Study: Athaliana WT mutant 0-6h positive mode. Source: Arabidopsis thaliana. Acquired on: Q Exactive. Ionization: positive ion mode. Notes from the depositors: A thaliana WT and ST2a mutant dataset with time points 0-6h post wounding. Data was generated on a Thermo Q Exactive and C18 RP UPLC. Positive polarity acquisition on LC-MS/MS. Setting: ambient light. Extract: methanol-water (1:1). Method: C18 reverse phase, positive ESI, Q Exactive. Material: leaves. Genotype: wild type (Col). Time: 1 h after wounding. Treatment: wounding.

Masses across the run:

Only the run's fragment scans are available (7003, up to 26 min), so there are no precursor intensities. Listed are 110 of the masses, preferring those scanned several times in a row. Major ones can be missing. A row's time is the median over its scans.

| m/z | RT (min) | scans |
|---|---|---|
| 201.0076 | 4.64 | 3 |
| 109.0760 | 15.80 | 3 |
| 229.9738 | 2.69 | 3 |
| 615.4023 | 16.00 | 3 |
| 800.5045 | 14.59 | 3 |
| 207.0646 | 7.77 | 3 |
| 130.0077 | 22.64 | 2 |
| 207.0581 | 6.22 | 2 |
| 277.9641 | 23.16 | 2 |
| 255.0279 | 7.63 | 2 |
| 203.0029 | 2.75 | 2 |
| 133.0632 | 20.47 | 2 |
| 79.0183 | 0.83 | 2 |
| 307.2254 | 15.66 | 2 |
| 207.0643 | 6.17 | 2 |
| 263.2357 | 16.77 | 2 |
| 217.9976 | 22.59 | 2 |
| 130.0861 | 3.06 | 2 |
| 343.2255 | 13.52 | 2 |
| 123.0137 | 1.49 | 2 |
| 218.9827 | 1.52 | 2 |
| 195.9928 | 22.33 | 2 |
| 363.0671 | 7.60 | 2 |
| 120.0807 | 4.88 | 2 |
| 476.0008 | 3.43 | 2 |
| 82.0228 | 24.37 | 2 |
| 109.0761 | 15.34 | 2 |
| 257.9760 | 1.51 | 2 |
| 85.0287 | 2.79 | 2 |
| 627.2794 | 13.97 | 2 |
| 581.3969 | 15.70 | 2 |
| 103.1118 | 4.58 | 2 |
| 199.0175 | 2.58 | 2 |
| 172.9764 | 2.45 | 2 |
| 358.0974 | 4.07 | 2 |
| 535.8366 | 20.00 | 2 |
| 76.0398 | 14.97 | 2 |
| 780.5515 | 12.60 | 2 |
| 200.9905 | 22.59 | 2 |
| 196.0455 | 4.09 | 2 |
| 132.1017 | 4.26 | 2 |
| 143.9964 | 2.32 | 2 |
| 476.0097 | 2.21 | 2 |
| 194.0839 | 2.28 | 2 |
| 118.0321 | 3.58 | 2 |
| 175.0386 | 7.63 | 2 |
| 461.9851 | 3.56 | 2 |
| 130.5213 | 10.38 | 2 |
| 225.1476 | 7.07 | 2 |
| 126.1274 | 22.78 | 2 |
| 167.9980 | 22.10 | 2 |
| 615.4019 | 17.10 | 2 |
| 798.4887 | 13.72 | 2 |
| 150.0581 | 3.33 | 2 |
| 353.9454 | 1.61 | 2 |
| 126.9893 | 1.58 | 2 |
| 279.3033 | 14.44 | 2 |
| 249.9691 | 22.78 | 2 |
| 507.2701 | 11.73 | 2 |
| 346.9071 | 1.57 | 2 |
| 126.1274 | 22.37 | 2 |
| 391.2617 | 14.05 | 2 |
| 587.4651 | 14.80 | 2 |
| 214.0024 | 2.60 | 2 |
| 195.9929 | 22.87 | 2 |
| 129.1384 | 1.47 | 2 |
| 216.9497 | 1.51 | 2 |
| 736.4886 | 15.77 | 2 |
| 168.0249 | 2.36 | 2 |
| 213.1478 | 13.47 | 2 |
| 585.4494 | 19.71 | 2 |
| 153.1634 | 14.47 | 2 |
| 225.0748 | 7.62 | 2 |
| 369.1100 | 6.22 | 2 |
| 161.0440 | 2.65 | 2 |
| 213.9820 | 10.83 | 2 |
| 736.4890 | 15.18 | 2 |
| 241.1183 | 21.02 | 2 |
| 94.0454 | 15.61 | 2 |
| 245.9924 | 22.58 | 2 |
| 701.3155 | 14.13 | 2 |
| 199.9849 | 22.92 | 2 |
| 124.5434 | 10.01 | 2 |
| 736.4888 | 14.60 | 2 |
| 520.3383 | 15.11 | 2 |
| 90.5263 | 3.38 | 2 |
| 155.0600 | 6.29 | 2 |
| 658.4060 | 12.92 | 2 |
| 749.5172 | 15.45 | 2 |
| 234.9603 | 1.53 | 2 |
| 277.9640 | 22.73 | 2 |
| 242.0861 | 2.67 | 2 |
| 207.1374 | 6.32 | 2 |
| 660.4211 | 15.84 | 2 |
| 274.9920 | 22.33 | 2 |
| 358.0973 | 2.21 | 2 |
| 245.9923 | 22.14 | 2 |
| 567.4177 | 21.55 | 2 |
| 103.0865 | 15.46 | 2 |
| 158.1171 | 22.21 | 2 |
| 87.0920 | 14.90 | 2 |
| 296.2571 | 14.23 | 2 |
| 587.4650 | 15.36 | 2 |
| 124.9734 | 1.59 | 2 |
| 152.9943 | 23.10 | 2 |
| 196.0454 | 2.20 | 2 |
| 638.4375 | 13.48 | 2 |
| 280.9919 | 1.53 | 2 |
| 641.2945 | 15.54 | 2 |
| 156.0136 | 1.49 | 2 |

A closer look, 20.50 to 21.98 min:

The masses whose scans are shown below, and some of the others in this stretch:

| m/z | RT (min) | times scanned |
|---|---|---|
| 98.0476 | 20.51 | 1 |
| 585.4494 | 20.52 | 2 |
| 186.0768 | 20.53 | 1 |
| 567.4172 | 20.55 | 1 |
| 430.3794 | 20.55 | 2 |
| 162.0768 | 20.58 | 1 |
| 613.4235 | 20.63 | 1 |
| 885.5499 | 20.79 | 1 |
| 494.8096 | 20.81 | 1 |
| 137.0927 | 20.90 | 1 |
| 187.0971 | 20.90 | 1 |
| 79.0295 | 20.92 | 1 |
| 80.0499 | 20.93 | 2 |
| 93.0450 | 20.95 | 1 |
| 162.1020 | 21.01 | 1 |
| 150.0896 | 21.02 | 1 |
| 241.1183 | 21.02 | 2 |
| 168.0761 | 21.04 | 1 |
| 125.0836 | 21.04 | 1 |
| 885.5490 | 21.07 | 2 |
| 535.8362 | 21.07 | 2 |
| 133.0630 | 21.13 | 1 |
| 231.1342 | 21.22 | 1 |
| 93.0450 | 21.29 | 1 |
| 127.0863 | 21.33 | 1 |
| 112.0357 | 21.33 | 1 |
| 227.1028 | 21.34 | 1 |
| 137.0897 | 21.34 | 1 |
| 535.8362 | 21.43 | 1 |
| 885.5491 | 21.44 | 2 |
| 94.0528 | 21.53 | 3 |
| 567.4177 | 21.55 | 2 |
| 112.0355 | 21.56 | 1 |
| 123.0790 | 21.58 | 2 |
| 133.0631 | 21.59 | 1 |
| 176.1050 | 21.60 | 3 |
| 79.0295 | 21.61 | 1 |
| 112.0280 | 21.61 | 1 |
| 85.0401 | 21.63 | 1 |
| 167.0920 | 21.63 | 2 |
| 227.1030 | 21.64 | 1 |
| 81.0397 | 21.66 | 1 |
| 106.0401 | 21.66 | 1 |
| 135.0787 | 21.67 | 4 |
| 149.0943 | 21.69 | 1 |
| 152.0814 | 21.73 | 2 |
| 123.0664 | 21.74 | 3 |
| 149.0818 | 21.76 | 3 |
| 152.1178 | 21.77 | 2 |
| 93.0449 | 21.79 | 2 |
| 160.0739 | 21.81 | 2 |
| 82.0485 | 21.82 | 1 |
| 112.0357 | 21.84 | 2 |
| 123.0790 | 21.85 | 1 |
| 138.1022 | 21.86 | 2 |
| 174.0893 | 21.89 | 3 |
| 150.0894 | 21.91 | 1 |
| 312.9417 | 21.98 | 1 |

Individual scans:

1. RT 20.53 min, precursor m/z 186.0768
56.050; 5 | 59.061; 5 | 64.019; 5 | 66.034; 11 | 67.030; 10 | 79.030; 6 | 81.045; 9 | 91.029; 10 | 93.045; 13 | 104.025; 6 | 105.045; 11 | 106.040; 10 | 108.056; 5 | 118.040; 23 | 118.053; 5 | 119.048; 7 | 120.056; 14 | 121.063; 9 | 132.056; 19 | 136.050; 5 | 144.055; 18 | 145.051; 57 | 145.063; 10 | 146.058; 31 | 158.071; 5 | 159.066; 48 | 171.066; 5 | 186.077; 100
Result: The ion is C9H8N5+. Estimated probability 0.96.
Peak formulas, by exact mass: 64.019 C4H2N+; 66.034 C4H4N+; 67.030 C3H3N2+; 79.030 C4H3N2+; 81.045 C4H5N2+; 91.029 C5H3N2+ (C4H5N3 lost); 93.045 C5H5N2+ (C4H3N3 lost); 105.045 C6H5N2+ (C3H3N3 lost); 106.040 C5H4N3+ (C4H4N2 lost); 108.056 C5H6N3+ (C4H2N2 lost); 118.040 C6H4N3+ (C3H4N2 lost); 119.048 C6H5N3+•; 120.056 C6H6N3+ (C3H2N2 lost); 132.056 C7H6N3+ (C2H2N2 lost); 144.055 C8H6N3+ (CH2N2 lost); 145.051 C7H5N4+ (C2H3N lost); 145.063 C8H7N3+•; 146.058 C7H6N4+•; 159.066 C8H7N4+ (HCN lost); 186.077 C9H8N5+ precursor

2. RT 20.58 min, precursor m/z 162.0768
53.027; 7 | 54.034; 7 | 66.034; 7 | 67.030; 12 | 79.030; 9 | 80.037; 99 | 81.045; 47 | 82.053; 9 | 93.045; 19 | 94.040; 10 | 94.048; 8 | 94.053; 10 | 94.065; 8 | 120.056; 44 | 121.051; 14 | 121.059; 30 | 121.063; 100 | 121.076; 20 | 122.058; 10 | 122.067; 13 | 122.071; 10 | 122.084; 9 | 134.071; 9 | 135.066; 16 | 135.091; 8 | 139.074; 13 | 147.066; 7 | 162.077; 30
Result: Ion formula probably C7H8N5+. Estimated probability 0.81.
Peak formulas, by exact mass: 54.034 C3H4N+; 66.034 C4H4N+ (C3H4N4 lost); 67.030 C3H3N2+ (C4H5N3 lost); 79.030 C4H3N2+ (C3H5N3 lost); 80.037 C4H4N2+•; 81.045 C4H5N2+ (C3H3N3 lost); 93.045 C5H5N2+ (C2H3N3 lost); 94.040 C4H4N3+ (C3H4N2 lost); 94.053 C5H6N2+•; 120.056 C6H6N3+ (CH2N2 lost); 121.051 C5H5N4+ (C2H3N lost); 121.063 C6H7N3+•; 122.071 C6H8N3+ (CN2 lost); 135.066 C6H7N4+ (HCN lost); 162.077 C7H8N5+ precursor

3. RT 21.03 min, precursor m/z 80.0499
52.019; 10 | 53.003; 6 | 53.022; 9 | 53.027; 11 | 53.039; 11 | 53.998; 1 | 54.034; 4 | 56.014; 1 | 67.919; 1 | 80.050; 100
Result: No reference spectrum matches. No formula scored well. Precursor loses HCN to 53.039, C2H4 to 52.019. By mass alone: 54.034 C3H4N+, 53.039 C4H5+, 52.019 C3H2N+.

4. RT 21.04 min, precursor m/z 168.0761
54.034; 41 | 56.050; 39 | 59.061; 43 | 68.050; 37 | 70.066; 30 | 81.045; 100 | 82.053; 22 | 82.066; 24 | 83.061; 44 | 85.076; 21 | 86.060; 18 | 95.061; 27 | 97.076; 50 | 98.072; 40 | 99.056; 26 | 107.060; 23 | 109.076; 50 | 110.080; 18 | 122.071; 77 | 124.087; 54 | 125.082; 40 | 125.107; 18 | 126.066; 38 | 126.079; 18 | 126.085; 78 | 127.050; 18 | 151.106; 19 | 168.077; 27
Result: Ion C7H10N3O2+, likely [M+H]+ of C7H9N3O2; structure open. Estimated probability 0.73.
Possible structures for C7H9N3O2 [M+H]+ (probability): 2-(4-amino-2-methylpyrimidin-5-yl)acetic acid, Cc1ncc(CC(=O)O)c(N)n1, p=16%; Spinacine, O=C(O)C1Cc2[nH]cnc2CN1, p=5%; none of these, p=79%
Peak formulas, by exact mass: 54.034 C3H4N+; 56.050 C3H6N+; 59.061 C2H7N2+; 68.050 C4H6N+; 70.066 C4H8N+ (C3H2N2O2 lost); 81.045 C4H5N2+ (C3H5NO2 lost); 82.066 C5H8N+ (C2H2N2O2 lost); 83.061 C4H7N2+ (C3H3NO2 lost); 85.076 C4H9N2+ (C3HNO2 lost); 86.060 C4H8NO+ (C3H2N2O lost); 95.061 C5H7N2+ (C2H3NO2 lost); 97.076 C5H9N2+ (C2HNO2 lost); 98.072 C4H8N3+ (C3H2O2 lost); 99.056 C4H7N2O+ (C3H3NO lost); 107.060 C6H7N2+ (CH3NO2 lost); 109.076 C6H9N2+ (CHNO2 lost); 122.071 C6H8N3+ (CH2O2 lost); 124.087 C6H10N3+ (CO2 lost); 126.066 C5H8N3O+ (C2H2O lost); 127.050 C5H7N2O2+ (C2H3N lost); 168.077 C7H10N3O2+ precursor

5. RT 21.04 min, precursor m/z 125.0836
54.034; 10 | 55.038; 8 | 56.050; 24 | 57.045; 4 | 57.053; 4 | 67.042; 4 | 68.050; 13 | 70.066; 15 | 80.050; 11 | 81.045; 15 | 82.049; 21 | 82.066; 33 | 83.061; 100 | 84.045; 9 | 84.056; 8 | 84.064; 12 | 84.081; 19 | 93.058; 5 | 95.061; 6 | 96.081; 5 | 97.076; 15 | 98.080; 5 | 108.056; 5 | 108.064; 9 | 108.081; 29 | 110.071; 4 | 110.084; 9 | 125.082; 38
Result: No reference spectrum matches. No formula scored well. By mass alone: 108.081 C7H10N+, 97.076 C5H9N2+, 96.081 C6H10N+, 95.061 C5H7N2+, 84.081 C5H10N+, 84.045 C4H6NO+, 83.061 C4H7N2+, 82.066 C5H8N+, 81.045 C4H5N2+, 80.050 C5H6N+, 70.066 C4H8N+, 68.050 C4H6N+, 56.050 C3H6N+, 54.034 C3H4N+.

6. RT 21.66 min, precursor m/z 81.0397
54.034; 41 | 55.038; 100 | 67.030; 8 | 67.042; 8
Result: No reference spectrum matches. No formula scored well.

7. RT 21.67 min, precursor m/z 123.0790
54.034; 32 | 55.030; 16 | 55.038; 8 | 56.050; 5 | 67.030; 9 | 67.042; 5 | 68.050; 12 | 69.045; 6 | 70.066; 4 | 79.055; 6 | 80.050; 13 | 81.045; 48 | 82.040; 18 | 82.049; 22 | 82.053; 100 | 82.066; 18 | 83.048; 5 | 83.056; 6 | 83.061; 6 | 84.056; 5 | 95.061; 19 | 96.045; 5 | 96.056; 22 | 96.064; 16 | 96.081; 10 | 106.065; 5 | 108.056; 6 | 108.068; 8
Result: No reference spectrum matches. No formula scored well. By mass alone: 108.056 C5H6N3+, 96.056 C4H6N3+, 95.061 C5H7N2+, 83.061 C4H7N2+, 82.066 C5H8N+, 81.045 C4H5N2+, 80.050 C5H6N+, 79.055 C6H7+, 69.045 C3H5N2+, 68.050 C4H6N+, 67.030 C3H3N2+, 56.050 C3H6N+, 55.030 C2H3N2+, 54.034 C3H4N+.

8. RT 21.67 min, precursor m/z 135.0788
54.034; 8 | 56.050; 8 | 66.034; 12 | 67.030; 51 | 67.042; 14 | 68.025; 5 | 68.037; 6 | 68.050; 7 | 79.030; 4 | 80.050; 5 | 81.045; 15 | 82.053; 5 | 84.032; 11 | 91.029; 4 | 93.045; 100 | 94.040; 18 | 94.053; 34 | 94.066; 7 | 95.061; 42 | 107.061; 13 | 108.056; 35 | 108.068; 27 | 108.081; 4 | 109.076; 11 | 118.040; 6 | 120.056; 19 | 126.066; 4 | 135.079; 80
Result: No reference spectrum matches. No formula scored well. Precursor loses HCN to 108.068. By mass alone: 120.056 C6H6N3+, 108.056 C5H6N3+, 107.061 C6H7N2+, 95.061 C5H7N2+, 94.066 C6H8N+, 93.045 C5H5N2+, 81.045 C4H5N2+, 80.050 C5H6N+, 68.050 C4H6N+, 67.030 C3H3N2+, 66.034 C4H4N+, 56.050 C3H6N+.

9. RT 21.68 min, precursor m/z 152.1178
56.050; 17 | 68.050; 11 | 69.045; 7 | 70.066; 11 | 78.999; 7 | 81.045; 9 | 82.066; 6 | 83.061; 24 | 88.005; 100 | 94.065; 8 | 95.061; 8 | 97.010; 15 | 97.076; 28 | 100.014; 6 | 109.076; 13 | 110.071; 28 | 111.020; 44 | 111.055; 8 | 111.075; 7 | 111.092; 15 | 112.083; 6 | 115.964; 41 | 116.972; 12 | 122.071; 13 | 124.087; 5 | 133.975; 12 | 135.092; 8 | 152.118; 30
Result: Ion formula probably C8H14N3+. Much of the strong signal is not assigned to this ion.

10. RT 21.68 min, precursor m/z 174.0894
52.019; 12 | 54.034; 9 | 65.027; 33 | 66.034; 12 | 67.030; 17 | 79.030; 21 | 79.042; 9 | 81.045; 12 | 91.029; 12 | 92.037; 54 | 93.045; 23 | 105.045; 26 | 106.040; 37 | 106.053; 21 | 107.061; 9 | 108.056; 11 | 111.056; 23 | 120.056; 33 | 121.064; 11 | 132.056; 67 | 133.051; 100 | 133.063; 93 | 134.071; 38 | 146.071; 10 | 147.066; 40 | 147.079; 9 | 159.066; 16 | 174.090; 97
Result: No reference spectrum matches. No formula scored well. By mass alone: 146.071 C8H8N3+, 134.071 C7H8N3+, 132.056 C7H6N3+, 120.056 C6H6N3+, 111.056 C5H7N2O+, 108.056 C5H6N3+, 107.061 C6H7N2+, 106.040 C5H4N3+, 105.045 C6H5N2+, 81.045 C4H5N2+, 67.030 C3H3N2+, 66.034 C4H4N+, 54.034 C3H4N+, 52.019 C3H2N+.

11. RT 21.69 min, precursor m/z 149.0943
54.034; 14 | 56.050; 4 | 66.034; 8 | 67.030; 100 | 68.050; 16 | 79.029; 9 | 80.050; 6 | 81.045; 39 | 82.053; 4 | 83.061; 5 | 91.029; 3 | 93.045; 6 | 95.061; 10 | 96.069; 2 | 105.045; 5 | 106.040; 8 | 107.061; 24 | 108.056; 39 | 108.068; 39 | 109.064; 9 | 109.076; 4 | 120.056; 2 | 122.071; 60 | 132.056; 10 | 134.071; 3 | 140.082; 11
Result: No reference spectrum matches. No formula scored well. By mass alone: 122.071 C6H8N3+, 108.056 C5H6N3+, 107.061 C6H7N2+, 106.040 C5H4N3+, 95.061 C5H7N2+, 93.045 C5H5N2+, 81.045 C4H5N2+, 80.050 C5H6N+, 79.029 C4H3N2+.

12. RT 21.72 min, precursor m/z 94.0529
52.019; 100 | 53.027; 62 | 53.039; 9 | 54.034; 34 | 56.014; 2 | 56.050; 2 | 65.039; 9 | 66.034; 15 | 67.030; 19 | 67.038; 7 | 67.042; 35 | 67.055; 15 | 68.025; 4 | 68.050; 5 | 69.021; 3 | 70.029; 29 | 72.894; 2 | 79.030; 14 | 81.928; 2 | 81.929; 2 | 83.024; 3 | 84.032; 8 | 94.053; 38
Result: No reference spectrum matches. No formula scored well. Precursor loses HCN to 67.042. By mass alone: 79.030 C4H3N2+, 67.030 C3H3N2+, 66.034 C4H4N+, 65.039 C5H5+, 54.034 C3H4N+, 53.039 C4H5+, 52.019 C3H2N+.

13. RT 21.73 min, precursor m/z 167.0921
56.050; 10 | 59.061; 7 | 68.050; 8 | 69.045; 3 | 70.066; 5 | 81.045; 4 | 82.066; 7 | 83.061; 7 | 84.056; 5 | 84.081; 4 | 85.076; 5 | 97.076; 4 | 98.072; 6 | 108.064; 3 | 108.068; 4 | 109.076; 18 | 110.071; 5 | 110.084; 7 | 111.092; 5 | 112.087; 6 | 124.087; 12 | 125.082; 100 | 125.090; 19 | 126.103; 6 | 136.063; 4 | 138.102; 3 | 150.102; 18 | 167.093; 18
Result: Ion C7H11N4O+, likely [M+H]+ of C7H10N4O; structure open. Estimated probability 0.88. Class: Organonitrogen compounds.
Possible structures for C7H10N4O [M+H]+ (probability): CC(=O)Nc1nc(C)nc(C)n1 (in silico), p=9%; CC(=O)Nc1nnc(C)c(C)n1 (in silico), p=5%; N-(4-amino-2-methylpyrimidin-5-yl)acetamide, CC(=O)Nc1cnc(C)nc1N, p=4%; none of these, p=82%
Peak formulas, by exact mass: 56.050 C3H6N+; 59.061 C2H7N2+; 68.050 C4H6N+ (C3H5N3O lost); 70.066 C4H8N+ (C3H3N3O lost); 82.066 C5H8N+ (C2H3N3O lost); 83.061 C4H7N2+ (C3H4N2O lost); 84.056 C3H6N3+ (C4H5NO lost); 84.081 C5H10N+ (C2HN3O lost); 85.076 C4H9N2+ (C3H2N2O lost); 97.076 C5H9N2+ (C2H2N2O lost); 98.072 C4H8N3+ (C3H3NO lost); 109.076 C6H9N2+ (CH2N2O lost); 110.071 C5H8N3+ (C2H3NO lost); 111.092 C6H11N2+ (CN2O lost); 112.087 C5H10N3+ (C2HNO lost); 124.087 C6H10N3+ (HNCO lost); 125.082 C5H9N4+ (C2H2O lost); 167.093 C7H11N4O+ precursor

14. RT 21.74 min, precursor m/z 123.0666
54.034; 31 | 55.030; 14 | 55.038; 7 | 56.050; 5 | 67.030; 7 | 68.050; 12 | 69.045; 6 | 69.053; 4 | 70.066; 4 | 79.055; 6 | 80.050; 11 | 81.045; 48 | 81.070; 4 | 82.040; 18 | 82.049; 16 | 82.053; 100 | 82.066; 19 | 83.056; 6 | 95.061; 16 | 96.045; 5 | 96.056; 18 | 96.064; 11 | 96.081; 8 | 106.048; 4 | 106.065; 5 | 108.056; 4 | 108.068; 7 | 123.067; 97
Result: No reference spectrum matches. Candidate ion formulas, none certain: C5H7N4+, score 0.58. The first would be C5H6N4 as [M+H]+. Assuming C5H7N4+: assigned ions: 96.056 C4H6N3+, 82.040 C3H4N3+, 81.045 C4H5N2+, 69.045 C3H5N2+, 68.050 C4H6N+, 67.030 C3H3N2+, 56.050 C3H6N+, 55.030 C2H3N2+, 54.034 C3H4N+. Precursor loses HCN to 96.056.

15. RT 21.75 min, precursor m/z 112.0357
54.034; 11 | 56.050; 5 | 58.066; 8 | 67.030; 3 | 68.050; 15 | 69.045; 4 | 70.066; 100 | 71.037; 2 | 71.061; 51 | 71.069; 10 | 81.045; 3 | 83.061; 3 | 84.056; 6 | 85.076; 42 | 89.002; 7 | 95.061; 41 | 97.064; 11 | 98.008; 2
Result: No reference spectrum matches. No formula scored well.

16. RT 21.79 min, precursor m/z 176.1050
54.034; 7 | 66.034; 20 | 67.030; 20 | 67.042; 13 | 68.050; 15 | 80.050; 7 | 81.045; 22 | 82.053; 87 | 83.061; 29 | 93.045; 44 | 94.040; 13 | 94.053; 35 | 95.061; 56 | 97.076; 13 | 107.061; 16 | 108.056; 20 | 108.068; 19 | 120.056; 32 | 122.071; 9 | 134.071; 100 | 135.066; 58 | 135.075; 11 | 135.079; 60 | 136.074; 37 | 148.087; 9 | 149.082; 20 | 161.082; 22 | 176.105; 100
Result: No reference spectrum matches. No formula scored well. By mass alone: 148.087 C8H10N3+, 134.071 C7H8N3+, 122.071 C6H8N3+, 120.056 C6H6N3+, 108.056 C5H6N3+, 107.061 C6H7N2+, 97.076 C5H9N2+, 83.061 C4H7N2+, 80.050 C5H6N+, 68.050 C4H6N+, 66.034 C4H4N+, 54.034 C3H4N+.

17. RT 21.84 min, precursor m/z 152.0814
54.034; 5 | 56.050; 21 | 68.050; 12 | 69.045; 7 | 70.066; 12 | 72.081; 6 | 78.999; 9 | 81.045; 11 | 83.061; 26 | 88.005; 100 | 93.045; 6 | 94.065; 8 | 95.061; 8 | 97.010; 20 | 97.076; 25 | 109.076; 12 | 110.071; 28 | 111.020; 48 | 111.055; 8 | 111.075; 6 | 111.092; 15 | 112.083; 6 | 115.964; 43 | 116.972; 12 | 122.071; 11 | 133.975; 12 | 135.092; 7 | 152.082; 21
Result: The ion is C7H10N3O+. Another ion of the same compound would help confirm this.

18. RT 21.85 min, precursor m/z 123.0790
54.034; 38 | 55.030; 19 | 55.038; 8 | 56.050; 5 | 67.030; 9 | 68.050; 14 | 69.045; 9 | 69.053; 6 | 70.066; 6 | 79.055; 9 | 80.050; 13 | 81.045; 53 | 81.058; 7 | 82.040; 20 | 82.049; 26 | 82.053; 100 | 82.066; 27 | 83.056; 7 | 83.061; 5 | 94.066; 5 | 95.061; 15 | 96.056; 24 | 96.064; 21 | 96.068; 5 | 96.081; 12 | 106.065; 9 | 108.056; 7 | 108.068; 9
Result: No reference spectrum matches. No formula scored well. By mass alone: 108.056 C5H6N3+, 96.056 C4H6N3+, 95.061 C5H7N2+, 94.066 C6H8N+, 83.061 C4H7N2+, 82.066 C5H8N+, 81.045 C4H5N2+, 80.050 C5H6N+, 79.055 C6H7+, 70.066 C4H8N+, 69.045 C3H5N2+, 68.050 C4H6N+, 67.030 C3H3N2+, 55.030 C2H3N2+, 54.034 C3H4N+.

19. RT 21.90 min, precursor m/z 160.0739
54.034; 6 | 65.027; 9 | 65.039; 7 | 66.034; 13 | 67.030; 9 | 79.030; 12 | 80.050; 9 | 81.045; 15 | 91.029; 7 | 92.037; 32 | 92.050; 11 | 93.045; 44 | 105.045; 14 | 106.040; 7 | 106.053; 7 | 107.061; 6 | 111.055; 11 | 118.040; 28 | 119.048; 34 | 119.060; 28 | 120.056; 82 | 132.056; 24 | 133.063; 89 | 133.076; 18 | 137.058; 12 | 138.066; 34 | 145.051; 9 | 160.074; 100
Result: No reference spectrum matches. No formula scored well. Precursor loses HCN to 133.063. By mass alone: 132.056 C7H6N3+, 120.056 C6H6N3+, 119.060 C7H7N2+, 118.040 C6H4N3+, 107.061 C6H7N2+, 106.040 C5H4N3+, 105.045 C6H5N2+, 93.045 C5H5N2+, 92.050 C6H6N+, 91.029 C5H3N2+, 81.045 C4H5N2+, 80.050 C5H6N+, 67.030 C3H3N2+, 66.034 C4H4N+, 65.039 C5H5+, 54.034 C3H4N+.

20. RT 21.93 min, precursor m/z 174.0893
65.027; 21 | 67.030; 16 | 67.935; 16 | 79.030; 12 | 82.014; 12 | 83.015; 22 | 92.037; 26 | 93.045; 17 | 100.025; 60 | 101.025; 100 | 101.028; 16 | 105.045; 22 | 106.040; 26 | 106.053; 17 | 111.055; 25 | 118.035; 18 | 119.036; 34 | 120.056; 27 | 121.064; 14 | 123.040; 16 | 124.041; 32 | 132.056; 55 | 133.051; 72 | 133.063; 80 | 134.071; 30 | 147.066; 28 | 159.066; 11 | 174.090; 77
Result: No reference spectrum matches. No formula scored well. By mass alone: 134.071 C7H8N3+, 132.056 C7H6N3+, 120.056 C6H6N3+, 111.055 C5H7N2O+, 106.040 C5H4N3+, 105.045 C6H5N2+, 67.030 C3H3N2+.

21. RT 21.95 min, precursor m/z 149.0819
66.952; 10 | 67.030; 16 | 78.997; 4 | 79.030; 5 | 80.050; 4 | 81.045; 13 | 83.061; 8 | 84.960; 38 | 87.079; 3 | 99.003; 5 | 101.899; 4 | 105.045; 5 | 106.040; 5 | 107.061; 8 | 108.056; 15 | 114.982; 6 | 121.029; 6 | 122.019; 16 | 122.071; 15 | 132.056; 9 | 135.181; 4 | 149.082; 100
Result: The ion is C7H9N4+. Estimated probability 0.98.
Peak formulas, by exact mass: 67.030 C3H3N2+ (C4H6N2 lost); 79.030 C4H3N2+ (C3H6N2 lost); 80.050 C5H6N+ (C2H3N3 lost); 81.045 C4H5N2+ (C3H4N2 lost); 83.061 C4H7N2+ (C3H2N2 lost); 105.045 C6H5N2+ (CH4N2 lost); 106.040 C5H4N3+ (C2H5N lost); 107.061 C6H7N2+ (CH2N2 lost); 108.056 C5H6N3+ (C2H3N lost); 122.071 C6H8N3+ (HCN lost); 132.056 C7H6N3+ (NH3 lost); 149.082 C7H9N4+ precursor

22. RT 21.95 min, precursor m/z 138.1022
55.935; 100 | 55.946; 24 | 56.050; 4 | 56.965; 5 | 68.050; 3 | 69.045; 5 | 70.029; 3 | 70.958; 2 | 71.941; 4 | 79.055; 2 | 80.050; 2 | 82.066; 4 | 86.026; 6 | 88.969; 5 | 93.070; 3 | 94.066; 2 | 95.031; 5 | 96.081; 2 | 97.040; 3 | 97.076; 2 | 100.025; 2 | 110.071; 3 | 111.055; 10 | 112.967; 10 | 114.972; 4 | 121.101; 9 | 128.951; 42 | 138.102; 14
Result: The ion is C7H12N3+. This scan alone may not settle the call. Much of the strong signal is not assigned to this ion.

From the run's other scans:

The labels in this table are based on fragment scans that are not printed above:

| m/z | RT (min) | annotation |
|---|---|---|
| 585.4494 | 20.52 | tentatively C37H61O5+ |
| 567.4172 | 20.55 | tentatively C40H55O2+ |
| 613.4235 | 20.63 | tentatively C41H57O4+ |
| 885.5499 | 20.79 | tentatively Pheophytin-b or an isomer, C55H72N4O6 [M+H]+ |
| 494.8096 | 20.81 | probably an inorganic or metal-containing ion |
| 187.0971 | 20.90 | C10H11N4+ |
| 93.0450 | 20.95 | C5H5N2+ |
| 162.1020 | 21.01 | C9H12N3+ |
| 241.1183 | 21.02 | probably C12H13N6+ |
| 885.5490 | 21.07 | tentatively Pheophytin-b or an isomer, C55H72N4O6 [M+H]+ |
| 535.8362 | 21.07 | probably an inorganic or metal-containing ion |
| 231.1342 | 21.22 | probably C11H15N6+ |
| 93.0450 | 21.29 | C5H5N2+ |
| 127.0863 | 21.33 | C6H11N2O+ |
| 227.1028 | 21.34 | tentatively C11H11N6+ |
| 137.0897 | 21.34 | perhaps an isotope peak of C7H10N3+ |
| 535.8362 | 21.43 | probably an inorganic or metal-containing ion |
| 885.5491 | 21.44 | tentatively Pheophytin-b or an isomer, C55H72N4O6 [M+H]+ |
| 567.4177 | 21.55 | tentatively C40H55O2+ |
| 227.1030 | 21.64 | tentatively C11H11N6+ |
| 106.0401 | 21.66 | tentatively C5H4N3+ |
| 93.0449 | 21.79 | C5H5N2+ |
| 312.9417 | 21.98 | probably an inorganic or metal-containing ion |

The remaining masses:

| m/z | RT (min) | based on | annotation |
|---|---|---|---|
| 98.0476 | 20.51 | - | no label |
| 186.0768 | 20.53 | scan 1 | C9H8N5+ |
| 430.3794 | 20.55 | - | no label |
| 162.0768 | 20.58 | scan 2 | tentatively C7H8N5+ |
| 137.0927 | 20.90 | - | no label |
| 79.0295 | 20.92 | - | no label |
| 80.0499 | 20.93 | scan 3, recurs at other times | no label (perhaps background, or a peak's tail) |
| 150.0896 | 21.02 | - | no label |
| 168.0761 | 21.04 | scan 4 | probably C7H9N3O2 [M+H]+ |
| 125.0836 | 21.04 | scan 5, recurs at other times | no label (perhaps background, or a peak's tail) |
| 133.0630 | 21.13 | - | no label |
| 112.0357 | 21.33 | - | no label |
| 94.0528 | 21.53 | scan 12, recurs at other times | no label (perhaps background, or a peak's tail) |
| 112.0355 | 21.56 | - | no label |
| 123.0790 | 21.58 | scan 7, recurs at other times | no label (perhaps background, or a peak's tail) |
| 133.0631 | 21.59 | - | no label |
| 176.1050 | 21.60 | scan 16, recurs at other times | no label (perhaps background, or a peak's tail) |
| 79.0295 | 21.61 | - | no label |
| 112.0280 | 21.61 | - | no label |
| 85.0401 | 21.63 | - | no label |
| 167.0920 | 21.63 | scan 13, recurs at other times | probably C7H10N4O [M+H]+ (perhaps background, or a peak's tail) |
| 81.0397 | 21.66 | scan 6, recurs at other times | no label (perhaps background, or a peak's tail) |
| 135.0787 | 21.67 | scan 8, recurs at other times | no label (perhaps background, or a peak's tail) |
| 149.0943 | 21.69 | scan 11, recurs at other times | no label (perhaps background, or a peak's tail) |
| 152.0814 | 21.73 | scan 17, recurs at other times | probably C7H10N3O+ (perhaps background, or a peak's tail) |
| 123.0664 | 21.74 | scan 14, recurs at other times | no label (perhaps background, or a peak's tail) |
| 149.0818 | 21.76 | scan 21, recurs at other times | C7H9N4+ (perhaps background, or a peak's tail) |
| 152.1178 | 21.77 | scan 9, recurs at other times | tentatively C8H14N3+ (the spectrum may be mixed) (perhaps background, or a peak's tail) |
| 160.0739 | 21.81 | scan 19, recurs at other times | no label (perhaps background, or a peak's tail) |
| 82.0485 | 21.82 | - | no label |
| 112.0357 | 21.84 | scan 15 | no label |
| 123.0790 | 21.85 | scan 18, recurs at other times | no label (perhaps background, or a peak's tail) |
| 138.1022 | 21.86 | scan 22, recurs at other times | probably C7H12N3+ (the spectrum may be mixed) (perhaps background, or a peak's tail) |
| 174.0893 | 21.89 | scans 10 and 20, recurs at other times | no label (perhaps background, or a peak's tail) |
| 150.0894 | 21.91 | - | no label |